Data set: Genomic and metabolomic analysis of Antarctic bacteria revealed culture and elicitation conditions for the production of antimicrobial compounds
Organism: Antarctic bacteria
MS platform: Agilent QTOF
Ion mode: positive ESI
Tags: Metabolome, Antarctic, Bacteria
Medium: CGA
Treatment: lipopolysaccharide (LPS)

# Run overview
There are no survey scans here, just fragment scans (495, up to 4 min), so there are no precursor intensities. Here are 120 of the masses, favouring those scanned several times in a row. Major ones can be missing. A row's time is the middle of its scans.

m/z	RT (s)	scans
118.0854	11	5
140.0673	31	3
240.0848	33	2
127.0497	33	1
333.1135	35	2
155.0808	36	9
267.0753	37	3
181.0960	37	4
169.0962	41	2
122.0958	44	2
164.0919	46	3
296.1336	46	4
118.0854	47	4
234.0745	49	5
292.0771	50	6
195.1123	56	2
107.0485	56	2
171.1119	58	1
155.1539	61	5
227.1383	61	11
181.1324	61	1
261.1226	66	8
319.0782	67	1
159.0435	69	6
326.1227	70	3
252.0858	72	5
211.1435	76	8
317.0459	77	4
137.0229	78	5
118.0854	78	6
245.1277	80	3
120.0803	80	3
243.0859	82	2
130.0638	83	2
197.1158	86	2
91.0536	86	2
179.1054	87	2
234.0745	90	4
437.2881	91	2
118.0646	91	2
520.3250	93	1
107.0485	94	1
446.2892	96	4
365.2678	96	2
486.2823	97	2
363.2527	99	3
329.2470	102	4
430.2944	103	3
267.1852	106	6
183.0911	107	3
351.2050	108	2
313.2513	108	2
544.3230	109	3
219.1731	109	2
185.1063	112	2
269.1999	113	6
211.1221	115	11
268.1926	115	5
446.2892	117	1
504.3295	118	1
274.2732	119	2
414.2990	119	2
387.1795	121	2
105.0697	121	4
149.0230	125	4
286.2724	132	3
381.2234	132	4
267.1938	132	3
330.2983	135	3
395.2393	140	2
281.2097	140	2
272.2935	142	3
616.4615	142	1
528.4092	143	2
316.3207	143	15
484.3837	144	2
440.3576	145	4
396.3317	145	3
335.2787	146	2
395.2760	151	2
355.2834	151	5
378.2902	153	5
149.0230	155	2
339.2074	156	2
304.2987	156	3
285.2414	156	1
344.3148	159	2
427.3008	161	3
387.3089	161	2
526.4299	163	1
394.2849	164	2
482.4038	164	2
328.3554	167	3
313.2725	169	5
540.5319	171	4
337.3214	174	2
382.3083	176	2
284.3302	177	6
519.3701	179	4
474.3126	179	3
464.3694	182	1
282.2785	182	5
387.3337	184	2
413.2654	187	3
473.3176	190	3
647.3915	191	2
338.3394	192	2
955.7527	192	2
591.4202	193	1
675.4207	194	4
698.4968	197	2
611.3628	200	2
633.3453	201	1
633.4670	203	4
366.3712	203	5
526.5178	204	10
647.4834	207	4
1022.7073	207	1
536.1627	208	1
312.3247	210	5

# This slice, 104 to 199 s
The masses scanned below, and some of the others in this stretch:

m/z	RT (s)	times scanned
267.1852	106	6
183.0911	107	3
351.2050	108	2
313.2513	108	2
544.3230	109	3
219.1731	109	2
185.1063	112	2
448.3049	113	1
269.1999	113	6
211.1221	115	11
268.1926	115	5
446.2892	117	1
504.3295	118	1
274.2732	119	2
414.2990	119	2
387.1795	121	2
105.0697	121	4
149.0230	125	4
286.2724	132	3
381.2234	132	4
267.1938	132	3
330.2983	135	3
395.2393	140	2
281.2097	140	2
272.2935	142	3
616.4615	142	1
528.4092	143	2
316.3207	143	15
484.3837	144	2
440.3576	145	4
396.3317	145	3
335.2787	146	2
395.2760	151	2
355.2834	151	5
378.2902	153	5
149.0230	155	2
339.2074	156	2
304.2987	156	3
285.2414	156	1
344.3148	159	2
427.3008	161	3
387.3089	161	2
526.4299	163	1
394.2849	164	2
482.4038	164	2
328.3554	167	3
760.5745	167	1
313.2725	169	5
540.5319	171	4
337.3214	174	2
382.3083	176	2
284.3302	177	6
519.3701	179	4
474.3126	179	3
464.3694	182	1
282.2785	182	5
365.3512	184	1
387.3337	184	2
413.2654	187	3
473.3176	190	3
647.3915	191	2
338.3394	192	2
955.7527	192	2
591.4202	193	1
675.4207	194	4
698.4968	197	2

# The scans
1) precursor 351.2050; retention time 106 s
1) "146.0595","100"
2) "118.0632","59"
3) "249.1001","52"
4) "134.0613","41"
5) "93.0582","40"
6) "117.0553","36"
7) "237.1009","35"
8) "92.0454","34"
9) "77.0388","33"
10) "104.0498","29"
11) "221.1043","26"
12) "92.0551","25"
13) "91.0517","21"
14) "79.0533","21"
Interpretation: Best ion formula, uncertain: C22H27N2O2+.
Fragment ions:
- 249.1001 C16H13N2O+
- 237.1009 C15H13N2O+
- 146.0595 C9H8NO+
- 118.0632 C8H8N+
- 104.0498 C7H6N+
- 79.0533 C6H7+
- 77.0388 C6H5+

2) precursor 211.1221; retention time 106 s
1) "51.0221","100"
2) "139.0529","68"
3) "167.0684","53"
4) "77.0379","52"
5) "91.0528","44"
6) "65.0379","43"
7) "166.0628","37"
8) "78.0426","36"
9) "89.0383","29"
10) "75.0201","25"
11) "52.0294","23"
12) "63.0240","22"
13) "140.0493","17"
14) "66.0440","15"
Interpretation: Ion C14H15N2+, likely [M+H]+ of C14H14N2; structure open.
Chance of each structure for C14H14N2 [M+H]+:
- N,N-diphenylaziridin-1-amine, c1ccc(N(c2ccccc2)N2CC2)cc1, p=0.07
- 2-ethenyl-1,1-diphenylhydrazine, C=CNN(c1ccccc1)c1ccccc1, p=0.05
- something else, p=0.88
Fragment ions:
- 140.0493 C10H6N+ (C4H9N lost)
- 139.0529 C11H7+ (C3H8N2 lost)
- 91.0528 C7H7+
- 89.0383 C7H5+
- 77.0379 C6H5+
- 65.0379 C5H5+
- 63.0240 C5H3+
- 51.0221 C4H3+

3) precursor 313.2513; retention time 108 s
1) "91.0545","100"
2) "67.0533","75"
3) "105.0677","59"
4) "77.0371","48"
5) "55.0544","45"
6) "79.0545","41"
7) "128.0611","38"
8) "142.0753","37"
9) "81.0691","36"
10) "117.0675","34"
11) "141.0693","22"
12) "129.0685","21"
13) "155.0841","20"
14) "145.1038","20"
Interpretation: Ion C22H33O+, likely [M+H]+ of C22H32O; structure open.
Fragment ions:
- 155.0841 C12H11+
- 141.0693 C11H9+
- 129.0685 C10H9+
- 91.0545 C7H7+
- 81.0691 C6H9+
- 79.0545 C6H7+
- 77.0371 C6H5+
- 67.0533 C5H7+
- 55.0544 C4H7+

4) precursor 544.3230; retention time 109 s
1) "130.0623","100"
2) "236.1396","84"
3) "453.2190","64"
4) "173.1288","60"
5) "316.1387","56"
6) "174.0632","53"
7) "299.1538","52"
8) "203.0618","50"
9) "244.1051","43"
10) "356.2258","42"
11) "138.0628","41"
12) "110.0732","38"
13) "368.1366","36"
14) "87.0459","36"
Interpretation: Unknown.

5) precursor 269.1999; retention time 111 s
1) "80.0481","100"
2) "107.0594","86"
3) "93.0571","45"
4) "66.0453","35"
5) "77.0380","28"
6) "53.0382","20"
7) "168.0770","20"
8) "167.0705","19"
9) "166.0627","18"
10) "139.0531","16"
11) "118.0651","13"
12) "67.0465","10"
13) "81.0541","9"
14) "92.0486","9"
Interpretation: Likely 6PPD, CC(C)CC(C)Nc1ccc(Nc2ccccc2)cc1 (C18H24N2, [M+H]+). Class: Organonitrogen compounds.
Chance of each structure for C18H24N2 [M+H]+:
- 6PPD, CC(C)CC(C)Nc1ccc(Nc2ccccc2)cc1, p=0.87
- 4-N-hexan-2-yl-1-N-phenylbenzene-1,4-diamine, CCCCC(C)Nc1ccc(Nc2ccccc2)cc1, p=0.04
- something else, p=0.09
Fragment ions:
- 139.0531 C11H7+
- 118.0651 C8H8N+
- 107.0594 C6H7N2+
- 92.0486 C6H6N+
- 80.0481 C5H6N+
- 77.0380 C6H5+ phenyl
- 53.0382 C4H5+

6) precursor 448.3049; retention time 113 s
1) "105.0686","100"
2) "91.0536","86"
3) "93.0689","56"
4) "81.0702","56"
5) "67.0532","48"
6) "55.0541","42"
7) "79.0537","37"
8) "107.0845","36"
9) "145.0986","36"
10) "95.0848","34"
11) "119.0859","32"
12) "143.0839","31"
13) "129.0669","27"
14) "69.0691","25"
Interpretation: Ion formula C26H42NO5+; adduct and structure open. Class: Steroids and steroid derivatives.
Fragment ions:
- 143.0839 C11H11+
- 119.0859 C9H11+
- 107.0845 C8H11+
- 105.0686 C8H9+
- 95.0848 C7H11+
- 93.0689 C7H9+
- 91.0536 C7H7+
- 81.0702 C6H9+
- 79.0537 C6H7+
- 69.0691 C5H9+
- 67.0532 C5H7+
- 55.0541 C4H7+

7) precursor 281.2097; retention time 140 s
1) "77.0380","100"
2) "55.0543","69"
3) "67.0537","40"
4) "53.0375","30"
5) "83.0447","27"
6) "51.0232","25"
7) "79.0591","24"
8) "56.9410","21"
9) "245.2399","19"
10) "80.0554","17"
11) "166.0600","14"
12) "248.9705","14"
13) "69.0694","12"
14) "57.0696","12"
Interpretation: Best ion formula, uncertain: C17H29O3+.
Fragment ions:
- 77.0380 C6H5+
- 69.0694 C5H9+
- 67.0537 C5H7+
- 57.0696 C4H9+
- 55.0543 C4H7+
- 53.0375 C4H5+
- 51.0232 C4H3+

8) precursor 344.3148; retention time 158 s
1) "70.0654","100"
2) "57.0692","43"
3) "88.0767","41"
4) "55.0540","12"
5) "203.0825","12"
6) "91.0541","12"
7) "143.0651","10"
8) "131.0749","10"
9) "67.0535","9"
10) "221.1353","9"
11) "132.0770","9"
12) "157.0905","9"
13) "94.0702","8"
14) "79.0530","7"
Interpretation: Ion formula C20H42NO3+; adduct and structure open. Class: Fatty Acyls.
Fragment ions:
- 91.0541 C7H7+
- 88.0767 C4H10NO+
- 79.0530 C6H7+
- 70.0654 C4H8N+
- 67.0535 C5H7+
- 57.0692 C4H9+
- 55.0540 C4H7+

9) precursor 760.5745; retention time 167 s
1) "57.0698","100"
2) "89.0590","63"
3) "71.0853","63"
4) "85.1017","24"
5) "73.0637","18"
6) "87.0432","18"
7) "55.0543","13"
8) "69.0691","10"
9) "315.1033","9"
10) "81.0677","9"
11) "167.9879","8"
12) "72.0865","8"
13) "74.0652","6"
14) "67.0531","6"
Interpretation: Ion C38H82NO13+, likely [M+NH4]+ of C38H78O13; structure open. Class: Organooxygen compounds.
Chance of each structure for C38H78O13 [M+NH4]+:
- CCCCCCCCCCCCCCOCCOCCOCCOCCOCCOCCOCCOCCOCCOCCOCCOCCO, p=0.46
- CCCCCCCCCCCCOCCOCCOCCOCCOCCOCCOCCOCCOCCOCCOCCOCCOCC, p=0.04
- something else, p=0.50
Fragment ions:
- 89.0590 C4H9O2+
- 87.0432 C4H7O2+
- 85.1017 C6H13+
- 73.0637 C4H9O+
- 71.0853 C5H11+
- 69.0691 C5H9+
- 67.0531 C5H7+
- 57.0698 C4H9+
- 55.0543 C4H7+

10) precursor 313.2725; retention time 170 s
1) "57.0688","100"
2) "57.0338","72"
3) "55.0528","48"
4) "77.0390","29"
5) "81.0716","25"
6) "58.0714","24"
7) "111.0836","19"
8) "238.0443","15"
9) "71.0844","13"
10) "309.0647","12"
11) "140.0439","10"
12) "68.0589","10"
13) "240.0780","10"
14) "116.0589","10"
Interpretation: Ion C19H37O3+, likely [M+H]+ of C19H36O3; structure open. A better scan would help confirm this.
Fragment ions:
- 77.0390 C6H5+
- 71.0844 C5H11+
- 57.0688 C4H9+
- 57.0338 C3H5O+
- 55.0528 C4H7+

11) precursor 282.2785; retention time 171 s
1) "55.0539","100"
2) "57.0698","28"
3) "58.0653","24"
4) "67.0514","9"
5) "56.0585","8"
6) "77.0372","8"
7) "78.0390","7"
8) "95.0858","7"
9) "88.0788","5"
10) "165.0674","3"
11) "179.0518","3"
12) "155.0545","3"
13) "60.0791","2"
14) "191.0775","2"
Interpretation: Ion C18H36NO+, likely [M+H]+ of C18H35NO; structure open.
Fragment ions:
- 95.0858 C7H11+
- 77.0372 C6H5+
- 58.0653 C3H8N+
- 57.0698 C4H9+
- 55.0539 C4H7+

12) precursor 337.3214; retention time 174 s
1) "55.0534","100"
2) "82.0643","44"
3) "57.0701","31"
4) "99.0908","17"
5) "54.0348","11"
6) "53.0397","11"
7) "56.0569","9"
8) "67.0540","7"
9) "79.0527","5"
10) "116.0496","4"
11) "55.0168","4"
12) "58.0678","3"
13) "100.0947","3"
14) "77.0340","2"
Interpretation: Ranked ion formulas (unconfirmed): C21H41N2O+, score 0.78. The first would be C21H40N2O as [M+H]+. If C21H41N2O+: assigned ions: 99.0908 C5H11N2+, 82.0643 C5H8N+, 79.0527 C6H7+, 67.0540 C5H7+, 57.0701 C4H9+, 55.0534 C4H7+, 54.0348 C3H4N+, 53.0397 C4H5+.

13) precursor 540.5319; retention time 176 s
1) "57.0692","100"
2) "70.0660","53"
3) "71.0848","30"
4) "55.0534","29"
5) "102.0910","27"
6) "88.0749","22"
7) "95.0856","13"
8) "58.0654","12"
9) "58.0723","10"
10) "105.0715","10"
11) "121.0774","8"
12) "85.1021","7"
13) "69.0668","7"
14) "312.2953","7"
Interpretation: Ranked ion formulas (unconfirmed): C34H70NO3+, score 0.80. The first would be C34H69NO3 as [M+H]+. If C34H70NO3+: peaks explained: 102.0910 C5H12NO+, 95.0856 C7H11+, 88.0749 C4H10NO+, 85.1021 C6H13+, 71.0848 C5H11+, 70.0660 C4H8N+, 58.0654 C3H8N+, 57.0692 C4H9+, 55.0534 C4H7+.

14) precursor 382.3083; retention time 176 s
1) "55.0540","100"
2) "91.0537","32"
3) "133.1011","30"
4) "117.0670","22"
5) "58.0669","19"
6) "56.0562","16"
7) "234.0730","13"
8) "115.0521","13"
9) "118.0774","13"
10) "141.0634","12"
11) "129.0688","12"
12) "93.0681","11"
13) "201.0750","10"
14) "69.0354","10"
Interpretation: Fragments with one fitting formula: 133.1011 C10H13+, 55.0540 C4H7+.

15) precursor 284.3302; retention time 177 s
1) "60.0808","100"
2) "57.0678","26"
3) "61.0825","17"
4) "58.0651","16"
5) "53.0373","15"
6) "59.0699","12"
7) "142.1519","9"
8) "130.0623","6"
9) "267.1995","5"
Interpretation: Ion formula C19H42N+; adduct and structure open. Class: Organonitrogen compounds. A better scan would help confirm this.
Fragment ions:
- 60.0808 C3H10N+
- 58.0651 C3H8N+

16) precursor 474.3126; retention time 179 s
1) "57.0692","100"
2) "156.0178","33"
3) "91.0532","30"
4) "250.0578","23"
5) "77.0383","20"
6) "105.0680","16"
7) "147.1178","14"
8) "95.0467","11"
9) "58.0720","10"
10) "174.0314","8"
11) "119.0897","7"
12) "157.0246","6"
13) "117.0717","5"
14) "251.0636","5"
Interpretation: Best ion formula, uncertain: C28H45NO3P+. Class: Benzene and substituted derivatives.
Fragment ions:
- 174.0314 C6H9NO3P+
- 147.1178 C11H15+
- 105.0680 C8H9+
- 91.0532 C7H7+
- 77.0383 C6H5+
- 57.0692 C4H9+

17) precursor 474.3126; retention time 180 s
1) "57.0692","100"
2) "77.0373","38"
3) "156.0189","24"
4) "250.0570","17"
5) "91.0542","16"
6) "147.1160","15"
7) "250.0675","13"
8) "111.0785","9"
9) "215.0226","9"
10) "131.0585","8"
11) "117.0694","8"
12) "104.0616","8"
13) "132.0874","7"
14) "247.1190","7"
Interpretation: Best ion formula, uncertain: C28H45NO3P+.
Chance of each structure for C28H44NO3P [M+H]+:
- CC(C)(C)c1ccc(OP(N)(=O)Oc2ccc(C(C)(C)C)cc2C(C)(C)C)c(C(C)(C)C)c1 (in silico), p=0.15
- something else, p=0.85
Fragment ions:
- 147.1160 C11H15+
- 117.0694 C9H9+
- 91.0542 C7H7+
- 77.0373 C6H5+
- 57.0692 C4H9+

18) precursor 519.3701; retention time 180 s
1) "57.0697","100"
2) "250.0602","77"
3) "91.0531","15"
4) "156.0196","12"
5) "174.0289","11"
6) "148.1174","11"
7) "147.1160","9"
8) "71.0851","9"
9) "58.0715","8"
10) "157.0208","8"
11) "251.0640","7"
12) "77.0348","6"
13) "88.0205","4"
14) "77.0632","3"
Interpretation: Fragments with one fitting formula: 71.0851 C5H11+, 57.0697 C4H9+.

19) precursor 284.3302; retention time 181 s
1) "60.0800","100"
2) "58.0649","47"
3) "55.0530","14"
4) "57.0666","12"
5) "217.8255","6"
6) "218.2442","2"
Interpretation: [M]+ of C19H42N; probably cetrimonium, CCCCCCCCCCCCCCCC[N+](C)(C)C or a near isomer. Class: Organonitrogen compounds.
Fragment ions:
- 60.0800 C3H10N+
- 58.0649 C3H8N+
- 55.0530 C4H7+

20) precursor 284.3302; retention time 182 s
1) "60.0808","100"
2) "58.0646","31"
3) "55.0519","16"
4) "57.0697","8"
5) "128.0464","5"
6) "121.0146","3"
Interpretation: [M]+ of C19H42N; probably cetrimonium, CCCCCCCCCCCCCCCC[N+](C)(C)C or a near isomer. Class: Organonitrogen compounds.
Fragment ions:
- 60.0808 C3H10N+
- 58.0646 C3H8N+
- 57.0697 C4H9+

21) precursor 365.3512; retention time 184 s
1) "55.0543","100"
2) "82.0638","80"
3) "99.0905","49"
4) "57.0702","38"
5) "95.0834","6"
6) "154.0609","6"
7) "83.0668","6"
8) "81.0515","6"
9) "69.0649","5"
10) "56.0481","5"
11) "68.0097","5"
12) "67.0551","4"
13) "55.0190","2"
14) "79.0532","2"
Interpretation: Ion C23H45N2O+, likely [M+H]+ of C23H44N2O; structure open.
Chance of each structure for C23H44N2O [M+H]+:
- N-(cyclopentylideneamino)octadecanamide, CCCCCCCCCCCCCCCCCC(=O)NN=C1CCCC1, p=0.13
- something else, p=0.87
Fragment ions:
- 99.0905 C5H11N2+
- 82.0638 C5H8N+
- 57.0702 C4H9+
- 56.0481 C3H6N+
- 55.0543 C4H7+

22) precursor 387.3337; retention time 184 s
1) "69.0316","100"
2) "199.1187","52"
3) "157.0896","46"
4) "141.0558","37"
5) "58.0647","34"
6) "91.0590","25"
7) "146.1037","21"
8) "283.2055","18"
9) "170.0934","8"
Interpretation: Comes out with scan 21, and the two masses fit one molecule, C23H44N2O, as [M+H]+ there and [M+Na]+ here. That would make the ion C23H44N2NaO+.
Fragment ions:
- 58.0647 C3H8N+

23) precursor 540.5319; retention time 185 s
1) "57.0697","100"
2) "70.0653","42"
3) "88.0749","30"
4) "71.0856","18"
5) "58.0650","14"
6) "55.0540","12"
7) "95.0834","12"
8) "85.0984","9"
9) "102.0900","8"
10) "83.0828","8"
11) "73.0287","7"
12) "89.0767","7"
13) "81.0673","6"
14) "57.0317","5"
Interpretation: Ranked ion formulas (unconfirmed): C34H70NO3+, score 0.71. The first would be C34H69NO3 as [M+H]+. If C34H70NO3+: fragment formulas: 102.0900 C5H12NO+, 88.0749 C4H10NO+, 73.0287 C3H5O2+, 71.0856 C5H11+, 70.0653 C4H8N+, 58.0650 C3H8N+, 57.0697 C4H9+, 57.0317 C3H5O+, 55.0540 C4H7+.

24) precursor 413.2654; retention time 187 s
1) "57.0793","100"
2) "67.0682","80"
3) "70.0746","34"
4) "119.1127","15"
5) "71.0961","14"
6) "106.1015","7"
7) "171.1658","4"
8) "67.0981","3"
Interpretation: Best ion formula, uncertain: C24H38NaO4+. A better scan would help confirm this. Some main peaks are unassigned, so the spectrum may be mixed.

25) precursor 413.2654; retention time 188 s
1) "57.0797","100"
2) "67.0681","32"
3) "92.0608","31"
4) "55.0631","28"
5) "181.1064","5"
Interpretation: Best ion formula, uncertain: C24H38NaO4+. A better scan would help confirm this. Some main peaks are unassigned, so the spectrum may be mixed.

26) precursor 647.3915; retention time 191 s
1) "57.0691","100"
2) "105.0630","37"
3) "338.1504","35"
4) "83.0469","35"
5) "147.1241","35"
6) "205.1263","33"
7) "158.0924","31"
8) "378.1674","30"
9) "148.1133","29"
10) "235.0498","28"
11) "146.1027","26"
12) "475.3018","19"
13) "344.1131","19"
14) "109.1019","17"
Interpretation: Fragments with one fitting formula: 147.1241 C5H15N4O+, 109.1019 C8H13+, 57.0691 C4H9+.

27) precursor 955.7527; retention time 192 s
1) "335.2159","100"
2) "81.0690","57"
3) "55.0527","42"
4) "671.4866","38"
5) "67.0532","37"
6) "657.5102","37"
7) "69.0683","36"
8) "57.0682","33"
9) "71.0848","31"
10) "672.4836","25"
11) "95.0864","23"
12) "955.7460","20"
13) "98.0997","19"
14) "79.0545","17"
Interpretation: Best ion formula, uncertain: C57H104NaO9+.
Fragment ions:
- 955.7460 C57H104NaO9+ precursor
- 671.4866 C39H68NaO7+
- 335.2159 C18H32NaO4+
- 95.0864 C7H11+
- 81.0690 C6H9+
- 79.0545 C6H7+
- 71.0848 C5H11+
- 69.0683 C5H9+
- 57.0682 C4H9+
- 55.0527 C4H7+

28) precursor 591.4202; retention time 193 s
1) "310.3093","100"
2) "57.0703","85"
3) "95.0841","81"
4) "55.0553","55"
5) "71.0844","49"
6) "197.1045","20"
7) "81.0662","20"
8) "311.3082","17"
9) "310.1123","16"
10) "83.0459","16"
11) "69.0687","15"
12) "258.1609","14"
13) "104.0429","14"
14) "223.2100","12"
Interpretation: Fragments with one fitting formula: 71.0844 C5H11+, 69.0687 C5H9+, 57.0703 C4H9+, 55.0553 C4H7+.

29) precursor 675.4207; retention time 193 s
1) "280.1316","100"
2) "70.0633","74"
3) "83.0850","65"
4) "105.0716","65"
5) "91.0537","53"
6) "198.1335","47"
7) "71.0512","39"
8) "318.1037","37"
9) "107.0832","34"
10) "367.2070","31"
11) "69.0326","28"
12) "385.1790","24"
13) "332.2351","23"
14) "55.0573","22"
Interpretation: Fragments with one fitting formula: 83.0850 C6H11+, 70.0633 C4H8N+.

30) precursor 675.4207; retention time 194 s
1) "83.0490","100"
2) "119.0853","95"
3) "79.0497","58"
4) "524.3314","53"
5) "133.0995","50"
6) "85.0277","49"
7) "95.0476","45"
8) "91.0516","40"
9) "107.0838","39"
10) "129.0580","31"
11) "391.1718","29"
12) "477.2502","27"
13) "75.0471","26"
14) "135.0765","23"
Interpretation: Fragments with one fitting formula: 119.0853 C9H11+.

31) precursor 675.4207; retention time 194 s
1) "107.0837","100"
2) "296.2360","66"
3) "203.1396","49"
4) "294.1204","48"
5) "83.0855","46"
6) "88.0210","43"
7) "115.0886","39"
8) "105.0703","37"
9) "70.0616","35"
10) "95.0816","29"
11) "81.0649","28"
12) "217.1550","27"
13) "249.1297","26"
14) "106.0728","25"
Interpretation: Fragments with one fitting formula: 105.0703 C8H9+, 83.0855 C6H11+.

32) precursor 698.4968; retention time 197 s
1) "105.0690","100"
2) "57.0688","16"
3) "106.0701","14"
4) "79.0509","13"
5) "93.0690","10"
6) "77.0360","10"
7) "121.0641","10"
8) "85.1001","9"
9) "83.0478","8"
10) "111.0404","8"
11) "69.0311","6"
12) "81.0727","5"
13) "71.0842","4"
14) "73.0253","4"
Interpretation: Fragments with one fitting formula: 85.1001 C6H13+, 57.0688 C4H9+.

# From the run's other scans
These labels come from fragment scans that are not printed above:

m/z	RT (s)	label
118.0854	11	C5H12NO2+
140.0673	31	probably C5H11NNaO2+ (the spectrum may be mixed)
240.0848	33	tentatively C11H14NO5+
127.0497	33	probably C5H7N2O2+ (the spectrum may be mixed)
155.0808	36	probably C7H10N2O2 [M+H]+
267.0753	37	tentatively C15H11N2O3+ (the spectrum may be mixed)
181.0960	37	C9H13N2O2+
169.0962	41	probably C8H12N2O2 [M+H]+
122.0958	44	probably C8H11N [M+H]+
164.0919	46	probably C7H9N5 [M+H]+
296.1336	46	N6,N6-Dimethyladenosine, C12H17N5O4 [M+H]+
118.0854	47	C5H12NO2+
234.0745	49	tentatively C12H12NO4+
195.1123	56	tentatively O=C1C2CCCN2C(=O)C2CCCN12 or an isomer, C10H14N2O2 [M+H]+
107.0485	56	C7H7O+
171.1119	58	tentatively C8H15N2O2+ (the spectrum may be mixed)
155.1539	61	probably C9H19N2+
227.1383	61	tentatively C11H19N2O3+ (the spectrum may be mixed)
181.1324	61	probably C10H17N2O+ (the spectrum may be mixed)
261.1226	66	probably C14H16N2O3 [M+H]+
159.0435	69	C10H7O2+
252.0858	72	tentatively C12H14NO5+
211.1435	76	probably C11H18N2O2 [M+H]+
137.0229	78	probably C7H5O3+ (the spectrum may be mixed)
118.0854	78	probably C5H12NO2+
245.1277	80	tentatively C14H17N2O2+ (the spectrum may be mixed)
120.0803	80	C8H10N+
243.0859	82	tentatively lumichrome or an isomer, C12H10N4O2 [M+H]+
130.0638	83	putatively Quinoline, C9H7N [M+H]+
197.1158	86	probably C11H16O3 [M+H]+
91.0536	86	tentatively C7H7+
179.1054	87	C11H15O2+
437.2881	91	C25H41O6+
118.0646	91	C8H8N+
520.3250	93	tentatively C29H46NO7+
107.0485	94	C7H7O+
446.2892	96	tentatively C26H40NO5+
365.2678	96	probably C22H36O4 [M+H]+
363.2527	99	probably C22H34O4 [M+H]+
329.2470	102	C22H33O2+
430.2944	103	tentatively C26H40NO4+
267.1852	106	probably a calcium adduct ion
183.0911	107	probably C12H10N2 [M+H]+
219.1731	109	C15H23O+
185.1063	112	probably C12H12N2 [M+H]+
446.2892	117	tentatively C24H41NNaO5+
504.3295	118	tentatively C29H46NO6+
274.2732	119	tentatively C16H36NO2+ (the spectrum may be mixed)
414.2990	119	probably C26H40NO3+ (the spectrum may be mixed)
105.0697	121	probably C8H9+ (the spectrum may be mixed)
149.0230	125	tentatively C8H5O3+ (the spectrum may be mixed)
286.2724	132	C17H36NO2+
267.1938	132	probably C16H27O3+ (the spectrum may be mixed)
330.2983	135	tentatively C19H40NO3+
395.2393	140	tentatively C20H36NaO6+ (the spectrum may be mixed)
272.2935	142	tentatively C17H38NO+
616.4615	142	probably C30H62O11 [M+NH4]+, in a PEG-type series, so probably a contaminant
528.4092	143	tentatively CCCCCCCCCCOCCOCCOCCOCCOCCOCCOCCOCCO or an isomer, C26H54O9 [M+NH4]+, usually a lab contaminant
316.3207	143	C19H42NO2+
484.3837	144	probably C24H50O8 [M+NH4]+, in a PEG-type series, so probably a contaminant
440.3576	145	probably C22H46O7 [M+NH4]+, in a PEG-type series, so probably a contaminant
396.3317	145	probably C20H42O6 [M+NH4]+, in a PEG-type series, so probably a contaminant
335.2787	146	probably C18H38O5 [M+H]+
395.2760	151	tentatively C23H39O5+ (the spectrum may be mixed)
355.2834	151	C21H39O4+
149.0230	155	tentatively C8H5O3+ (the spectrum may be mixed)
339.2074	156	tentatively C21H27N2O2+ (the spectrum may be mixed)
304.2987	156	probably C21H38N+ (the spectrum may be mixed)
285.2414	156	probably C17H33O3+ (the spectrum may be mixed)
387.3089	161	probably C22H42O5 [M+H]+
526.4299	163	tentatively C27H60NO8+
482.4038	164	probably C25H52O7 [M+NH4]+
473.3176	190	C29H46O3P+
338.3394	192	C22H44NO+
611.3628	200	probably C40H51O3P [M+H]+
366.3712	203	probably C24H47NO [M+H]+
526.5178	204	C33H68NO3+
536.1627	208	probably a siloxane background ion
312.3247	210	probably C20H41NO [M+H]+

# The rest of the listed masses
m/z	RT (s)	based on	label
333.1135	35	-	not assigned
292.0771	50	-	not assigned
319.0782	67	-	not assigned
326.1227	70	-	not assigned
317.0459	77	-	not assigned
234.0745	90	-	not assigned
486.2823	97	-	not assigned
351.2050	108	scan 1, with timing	tentatively C22H27N2O2+, though it may just be [M+K]+ of the molecule that gives 313.2513 (C22H32O)
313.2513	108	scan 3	probably C22H32O [M+H]+
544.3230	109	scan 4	not assigned
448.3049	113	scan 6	C26H42NO5+
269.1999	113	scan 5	likely 6PPD, C18H24N2 [M+H]+, usually a lab contaminant
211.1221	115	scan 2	probably C14H14N2 [M+H]+
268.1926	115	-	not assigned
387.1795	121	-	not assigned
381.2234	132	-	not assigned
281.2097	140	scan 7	tentatively C17H29O3+
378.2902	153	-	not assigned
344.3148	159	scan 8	C20H42NO3+
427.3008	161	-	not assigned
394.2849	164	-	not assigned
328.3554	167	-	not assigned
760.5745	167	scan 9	probably C38H78O13 [M+NH4]+
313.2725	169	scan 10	probably C19H36O3 [M+H]+
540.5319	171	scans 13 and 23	not assigned
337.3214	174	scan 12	not assigned
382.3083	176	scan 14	not assigned
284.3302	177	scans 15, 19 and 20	likely cetrimonium or an isomer, C19H42N [M]+, usually a lab contaminant
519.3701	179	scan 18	not assigned
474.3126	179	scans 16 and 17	tentatively C28H45NO3P+
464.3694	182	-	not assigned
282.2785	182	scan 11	probably C18H35NO [M+H]+
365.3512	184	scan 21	probably C23H44N2O [M+H]+
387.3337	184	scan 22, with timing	probably [M+Na]+ of the molecule that gives 365.3512 (C23H44N2O)
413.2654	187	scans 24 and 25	tentatively C24H38NaO4+ (the spectrum may be mixed)
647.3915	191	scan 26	not assigned
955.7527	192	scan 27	tentatively C57H104NaO9+
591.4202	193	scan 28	not assigned
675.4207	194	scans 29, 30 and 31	not assigned
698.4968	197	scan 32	not assigned
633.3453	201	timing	probably [M+Na]+ of the molecule that gives 611.3628 (C40H51O3P)
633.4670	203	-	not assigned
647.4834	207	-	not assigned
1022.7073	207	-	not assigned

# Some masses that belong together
- At 184 s, 2 masses probably come from one molecule, C23H44N2O: 365.3512 [M+H]+ and 387.3337 [M+Na]+.
- At 200 s, 2 masses probably come from one molecule, C40H51O3P: 611.3628 [M+H]+ and 633.3453 [M+Na]+.